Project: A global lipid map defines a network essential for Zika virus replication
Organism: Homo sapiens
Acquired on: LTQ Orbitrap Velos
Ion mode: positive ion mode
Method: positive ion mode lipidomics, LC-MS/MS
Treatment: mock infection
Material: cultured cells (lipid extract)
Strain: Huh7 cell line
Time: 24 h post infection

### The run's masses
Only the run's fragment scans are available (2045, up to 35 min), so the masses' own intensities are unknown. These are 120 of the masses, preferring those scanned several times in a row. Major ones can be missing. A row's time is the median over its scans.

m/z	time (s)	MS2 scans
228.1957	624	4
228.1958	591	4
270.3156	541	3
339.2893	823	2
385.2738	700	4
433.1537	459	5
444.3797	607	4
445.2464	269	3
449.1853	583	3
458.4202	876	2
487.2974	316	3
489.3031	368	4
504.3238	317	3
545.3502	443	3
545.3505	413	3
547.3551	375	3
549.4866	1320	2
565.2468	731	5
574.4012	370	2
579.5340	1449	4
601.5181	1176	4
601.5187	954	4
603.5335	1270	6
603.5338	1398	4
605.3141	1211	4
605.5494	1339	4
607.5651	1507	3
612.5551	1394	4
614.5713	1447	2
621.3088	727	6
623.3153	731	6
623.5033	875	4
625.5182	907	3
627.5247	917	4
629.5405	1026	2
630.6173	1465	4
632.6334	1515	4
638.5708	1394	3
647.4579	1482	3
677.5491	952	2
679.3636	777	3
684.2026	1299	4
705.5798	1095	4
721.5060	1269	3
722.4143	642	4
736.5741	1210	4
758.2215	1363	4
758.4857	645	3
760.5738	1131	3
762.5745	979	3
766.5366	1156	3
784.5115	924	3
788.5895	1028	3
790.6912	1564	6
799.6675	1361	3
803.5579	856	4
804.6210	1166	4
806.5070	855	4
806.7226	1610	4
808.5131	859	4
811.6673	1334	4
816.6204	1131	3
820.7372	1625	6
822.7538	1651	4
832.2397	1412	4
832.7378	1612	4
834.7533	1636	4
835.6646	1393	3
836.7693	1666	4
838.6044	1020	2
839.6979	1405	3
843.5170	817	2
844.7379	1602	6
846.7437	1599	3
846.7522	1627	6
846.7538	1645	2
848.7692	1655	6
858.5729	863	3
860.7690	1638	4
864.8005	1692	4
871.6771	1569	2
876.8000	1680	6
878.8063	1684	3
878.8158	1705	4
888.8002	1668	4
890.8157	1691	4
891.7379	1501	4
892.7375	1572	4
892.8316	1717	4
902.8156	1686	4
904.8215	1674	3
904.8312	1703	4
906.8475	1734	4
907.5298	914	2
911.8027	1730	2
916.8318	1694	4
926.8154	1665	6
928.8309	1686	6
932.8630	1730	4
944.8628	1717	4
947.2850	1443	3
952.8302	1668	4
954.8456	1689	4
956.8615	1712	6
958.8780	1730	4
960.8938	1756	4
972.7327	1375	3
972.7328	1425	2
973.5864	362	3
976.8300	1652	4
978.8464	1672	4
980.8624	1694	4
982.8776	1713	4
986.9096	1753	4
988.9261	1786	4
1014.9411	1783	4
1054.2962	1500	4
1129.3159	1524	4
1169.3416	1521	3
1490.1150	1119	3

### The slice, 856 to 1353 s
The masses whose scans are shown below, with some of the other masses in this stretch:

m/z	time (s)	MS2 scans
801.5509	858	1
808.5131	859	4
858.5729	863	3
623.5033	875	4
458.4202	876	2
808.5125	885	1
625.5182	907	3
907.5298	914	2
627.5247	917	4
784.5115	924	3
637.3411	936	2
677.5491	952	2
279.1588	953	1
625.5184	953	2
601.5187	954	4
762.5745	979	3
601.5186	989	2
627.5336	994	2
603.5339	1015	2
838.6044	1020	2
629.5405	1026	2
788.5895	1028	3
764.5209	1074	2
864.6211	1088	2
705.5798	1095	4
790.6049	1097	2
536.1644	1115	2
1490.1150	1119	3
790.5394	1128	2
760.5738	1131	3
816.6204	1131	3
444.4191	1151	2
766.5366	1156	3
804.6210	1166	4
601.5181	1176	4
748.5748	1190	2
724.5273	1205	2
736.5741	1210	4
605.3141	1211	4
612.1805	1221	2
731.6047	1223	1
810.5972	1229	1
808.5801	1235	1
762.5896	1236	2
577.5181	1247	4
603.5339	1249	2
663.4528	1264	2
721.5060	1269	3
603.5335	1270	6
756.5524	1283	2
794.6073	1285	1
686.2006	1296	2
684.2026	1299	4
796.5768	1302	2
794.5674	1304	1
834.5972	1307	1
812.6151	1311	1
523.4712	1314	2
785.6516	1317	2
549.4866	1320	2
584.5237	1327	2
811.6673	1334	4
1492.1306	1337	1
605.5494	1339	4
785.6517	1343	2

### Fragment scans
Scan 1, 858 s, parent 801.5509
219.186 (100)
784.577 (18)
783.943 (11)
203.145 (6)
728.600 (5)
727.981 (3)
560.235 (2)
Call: C48H73N4O6+; most likely C48H69N3O6 as [M+NH4]+. No structure assigned. Class: Benzene and substituted derivatives. This ion alone may not settle the call.

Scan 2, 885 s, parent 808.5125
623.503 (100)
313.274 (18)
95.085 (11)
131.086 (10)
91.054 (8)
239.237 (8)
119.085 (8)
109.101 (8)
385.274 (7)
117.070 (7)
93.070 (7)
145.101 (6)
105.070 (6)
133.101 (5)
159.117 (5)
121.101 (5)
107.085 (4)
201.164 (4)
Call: Fragments are those of a phosphatidylserine. Mass fits PS 38:6, C44H74NO10P, as [M+H]+. Only the total of carbons and double bonds is known.

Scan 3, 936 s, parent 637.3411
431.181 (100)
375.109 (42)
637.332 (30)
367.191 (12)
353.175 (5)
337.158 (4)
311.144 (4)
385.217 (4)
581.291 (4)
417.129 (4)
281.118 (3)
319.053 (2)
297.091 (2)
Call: Best formula C36H41FN8O2 as [M+H]+; not identified further.

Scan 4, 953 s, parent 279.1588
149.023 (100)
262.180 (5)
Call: C16H23O4+; most likely C16H22O4 as [M+H]+. No structure assigned.
Structure candidates for C16H22O4 [M+H]+, most likely first: Dibutyl phthalate, CCCCOC(=O)c1ccccc1C(=O)OCCCC: 0.29; Diisobutyl phthalate, CC(C)COC(=O)c1ccccc1C(=O)OCC(C)C: 0.08; Octyl hydrogen phthalate, CCCCCCCCOC(=O)c1ccccc1C(=O)O: 0.06; none of these: 0.57

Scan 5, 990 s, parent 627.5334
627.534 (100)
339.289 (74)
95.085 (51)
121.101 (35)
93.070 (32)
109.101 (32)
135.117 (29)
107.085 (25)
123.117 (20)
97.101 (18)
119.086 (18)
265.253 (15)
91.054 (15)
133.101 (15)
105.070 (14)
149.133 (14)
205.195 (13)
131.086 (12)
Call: C41H71O4+; most likely C41H72O5 as [M+H-H2O]+. No structure assigned.

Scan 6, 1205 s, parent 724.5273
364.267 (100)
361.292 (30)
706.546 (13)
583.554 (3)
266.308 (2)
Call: Best ion formula, uncertain: C41H75NO7P+. This scan alone may not settle the call.

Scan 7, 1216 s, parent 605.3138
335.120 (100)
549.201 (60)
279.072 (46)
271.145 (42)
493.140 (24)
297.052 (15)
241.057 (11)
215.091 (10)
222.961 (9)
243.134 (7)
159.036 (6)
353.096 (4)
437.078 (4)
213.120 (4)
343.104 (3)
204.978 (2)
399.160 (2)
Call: Composition C33H51O6P2+; not identified further. This scan alone may not settle the call.

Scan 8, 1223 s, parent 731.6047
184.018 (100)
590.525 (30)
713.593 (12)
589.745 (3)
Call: Best ion formula, uncertain: C41H84N2O6P+. This scan alone may not settle the call.

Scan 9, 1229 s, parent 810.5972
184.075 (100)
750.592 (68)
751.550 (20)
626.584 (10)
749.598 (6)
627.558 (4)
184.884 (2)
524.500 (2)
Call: Tentatively the lipid PC 38:4 (C46H84NO8P, [M+H]+). This scan alone may not settle the call.

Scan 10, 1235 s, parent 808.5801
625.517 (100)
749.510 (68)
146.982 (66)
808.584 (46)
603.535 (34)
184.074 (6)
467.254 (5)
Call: Precursor loses C3H9N to 749.510. Best ion formula, uncertain: C44H84NNaO8P+.

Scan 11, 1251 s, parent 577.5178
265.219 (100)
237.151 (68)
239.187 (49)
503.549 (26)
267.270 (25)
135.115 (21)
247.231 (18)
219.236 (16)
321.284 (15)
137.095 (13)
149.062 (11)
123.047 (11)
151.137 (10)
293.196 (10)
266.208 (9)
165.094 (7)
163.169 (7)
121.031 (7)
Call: Composition C37H69O4+; not identified further. This scan alone may not settle the call.

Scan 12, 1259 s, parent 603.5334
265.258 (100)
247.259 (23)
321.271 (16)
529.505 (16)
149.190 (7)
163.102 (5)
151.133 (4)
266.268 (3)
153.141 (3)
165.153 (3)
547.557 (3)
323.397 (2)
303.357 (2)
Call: Composition C39H71O4+; not identified further. This scan alone may not settle the call. Some main peaks are unassigned, so the spectrum may be mixed.

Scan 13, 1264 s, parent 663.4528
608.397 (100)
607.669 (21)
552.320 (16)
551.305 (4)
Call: Likely Tris(2,4-di-tert-butylphenyl)phosphate, CC(C)(C)c1ccc(OP(=O)(Oc2ccc(C(C)(C)C)cc2C(C)(C)C)Oc2ccc(C(C)(C)C)cc2C(C)(C)C)c(C(C)(C)C)c1 (C42H63O4P, [M+H]+). This scan alone may not settle the call.
Structure candidates for C42H63O4P [M+H]+, most likely first: Tris(2,4-di-tert-butylphenyl)phosphate, CC(C)(C)c1ccc(OP(=O)(Oc2ccc(C(C)(C)C)cc2C(C)(C)C)Oc2ccc(C(C)(C)C)cc2C(C)(C)C)c(C(C)(C)C)c1: 0.77; none of these: 0.23

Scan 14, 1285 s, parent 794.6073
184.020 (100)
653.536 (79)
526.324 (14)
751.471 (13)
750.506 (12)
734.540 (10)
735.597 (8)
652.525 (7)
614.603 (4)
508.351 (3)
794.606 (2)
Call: Best ion formula, uncertain: C46H85NO7P+. This scan alone may not settle the call. Some main peaks are unassigned, so the spectrum may be mixed.

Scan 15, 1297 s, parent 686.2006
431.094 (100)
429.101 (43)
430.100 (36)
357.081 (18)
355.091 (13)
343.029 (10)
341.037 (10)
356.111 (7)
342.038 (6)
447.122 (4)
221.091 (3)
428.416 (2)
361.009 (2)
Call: Likely siloxane background ion. This scan alone may not settle the call.

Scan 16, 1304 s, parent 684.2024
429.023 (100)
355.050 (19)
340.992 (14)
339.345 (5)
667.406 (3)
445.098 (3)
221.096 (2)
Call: Likely siloxane background ion. This scan alone may not settle the call.

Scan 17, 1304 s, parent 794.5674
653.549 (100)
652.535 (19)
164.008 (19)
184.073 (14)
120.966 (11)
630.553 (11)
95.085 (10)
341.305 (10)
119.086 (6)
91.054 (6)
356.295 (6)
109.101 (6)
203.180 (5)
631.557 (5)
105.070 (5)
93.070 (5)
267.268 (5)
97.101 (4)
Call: Precursor loses C2H8NO4P to 653.549. Best ion formula, uncertain: C45H81NO8P+. Class: Glycerophospholipids. This scan alone may not settle the call.

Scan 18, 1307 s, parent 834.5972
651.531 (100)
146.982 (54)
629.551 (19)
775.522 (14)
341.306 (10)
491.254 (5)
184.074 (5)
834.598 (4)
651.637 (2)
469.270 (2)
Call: Best ion formula, uncertain: C46H86NNaO8P+. Class: Glycerophospholipids.

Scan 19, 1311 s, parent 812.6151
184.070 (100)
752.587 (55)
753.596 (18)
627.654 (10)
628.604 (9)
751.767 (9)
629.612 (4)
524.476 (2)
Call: Composition C46H87NO8P+; not identified further. This scan alone may not settle the call.

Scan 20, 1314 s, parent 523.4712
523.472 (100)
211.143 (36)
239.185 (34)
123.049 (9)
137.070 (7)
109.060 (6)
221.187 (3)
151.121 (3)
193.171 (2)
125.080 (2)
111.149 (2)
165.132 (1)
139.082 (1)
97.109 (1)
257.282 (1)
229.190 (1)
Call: Composition C33H63O4+; not identified further. This scan alone may not settle the call.

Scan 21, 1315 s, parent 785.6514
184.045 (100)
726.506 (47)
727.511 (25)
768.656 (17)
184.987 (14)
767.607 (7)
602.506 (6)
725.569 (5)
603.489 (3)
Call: Best ion formula, uncertain: C45H90N2O6P+.

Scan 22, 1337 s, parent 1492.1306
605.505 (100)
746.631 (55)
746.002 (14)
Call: Composition C82H161N2O16P2+; not identified further. This ion alone may not settle the call. Some main peaks are unassigned, so the spectrum may be mixed.

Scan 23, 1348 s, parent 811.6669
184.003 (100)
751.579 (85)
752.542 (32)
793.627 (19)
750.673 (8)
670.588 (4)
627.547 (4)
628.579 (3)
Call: Best ion formula, uncertain: C45H93N2NaO6P+. This scan alone may not settle the call.

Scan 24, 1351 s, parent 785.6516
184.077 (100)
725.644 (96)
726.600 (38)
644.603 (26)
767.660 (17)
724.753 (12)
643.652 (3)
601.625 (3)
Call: Composition C45H90N2O6P+; not identified further.

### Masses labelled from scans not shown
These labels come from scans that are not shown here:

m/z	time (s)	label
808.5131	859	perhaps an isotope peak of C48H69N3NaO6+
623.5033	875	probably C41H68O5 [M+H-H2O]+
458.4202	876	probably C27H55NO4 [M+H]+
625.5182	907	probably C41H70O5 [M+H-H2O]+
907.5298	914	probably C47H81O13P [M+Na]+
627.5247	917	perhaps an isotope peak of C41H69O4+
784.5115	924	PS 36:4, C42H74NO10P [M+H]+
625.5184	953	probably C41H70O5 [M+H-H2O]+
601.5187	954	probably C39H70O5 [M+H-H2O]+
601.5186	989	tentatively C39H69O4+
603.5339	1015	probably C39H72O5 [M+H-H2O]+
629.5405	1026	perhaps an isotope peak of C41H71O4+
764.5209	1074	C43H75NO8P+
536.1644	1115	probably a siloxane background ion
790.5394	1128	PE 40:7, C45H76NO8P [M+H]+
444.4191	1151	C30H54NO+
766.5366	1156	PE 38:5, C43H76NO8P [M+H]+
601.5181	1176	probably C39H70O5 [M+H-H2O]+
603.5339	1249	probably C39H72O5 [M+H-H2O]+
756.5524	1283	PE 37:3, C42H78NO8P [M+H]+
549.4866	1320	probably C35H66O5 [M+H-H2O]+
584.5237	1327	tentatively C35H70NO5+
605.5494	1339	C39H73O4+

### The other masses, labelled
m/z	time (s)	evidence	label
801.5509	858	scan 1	probably C48H69N3O6 [M+NH4]+
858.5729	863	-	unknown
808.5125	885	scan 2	PS 38:6, C44H74NO10P [M+H]+
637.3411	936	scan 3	probably C36H41FN8O2 [M+H]+
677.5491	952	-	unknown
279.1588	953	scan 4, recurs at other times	probably C16H22O4 [M+H]+ (perhaps background, or a peak's tail)
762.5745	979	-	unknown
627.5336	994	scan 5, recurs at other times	probably C41H72O5 [M+H-H2O]+ (perhaps background, or a peak's tail)
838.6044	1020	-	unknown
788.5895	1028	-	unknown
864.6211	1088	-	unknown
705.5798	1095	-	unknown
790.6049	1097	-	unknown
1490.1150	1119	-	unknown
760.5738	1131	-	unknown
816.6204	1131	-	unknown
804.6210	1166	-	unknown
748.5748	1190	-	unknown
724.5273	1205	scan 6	tentatively C41H75NO7P+
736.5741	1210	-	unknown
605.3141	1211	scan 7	probably C33H51O6P2+
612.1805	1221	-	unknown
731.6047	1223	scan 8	tentatively C41H84N2O6P+
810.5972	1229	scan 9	tentatively PC 38:4, C46H84NO8P [M+H]+
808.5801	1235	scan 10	tentatively C44H84NNaO8P+
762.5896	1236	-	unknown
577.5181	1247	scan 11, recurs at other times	probably C37H69O4+ (perhaps background, or a peak's tail)
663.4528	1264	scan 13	likely Tris(2,4-di-tert-butylphenyl)phosphate, C42H63O4P [M+H]+, usually a lab contaminant
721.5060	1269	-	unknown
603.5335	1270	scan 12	probably C39H71O4+ (the spectrum may be mixed)
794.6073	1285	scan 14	tentatively C46H85NO7P+ (the spectrum may be mixed)
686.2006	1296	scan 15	probably a siloxane background ion
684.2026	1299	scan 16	probably a siloxane background ion
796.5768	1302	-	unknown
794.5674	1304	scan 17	tentatively C45H81NO8P+
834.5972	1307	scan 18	tentatively C46H86NNaO8P+
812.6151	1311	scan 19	probably C46H87NO8P+
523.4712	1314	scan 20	probably C33H63O4+
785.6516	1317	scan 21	tentatively C45H90N2O6P+
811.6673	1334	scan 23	tentatively C45H93N2NaO6P+
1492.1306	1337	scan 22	probably C82H161N2O16P2+ (the spectrum may be mixed)
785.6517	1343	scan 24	C45H90N2O6P+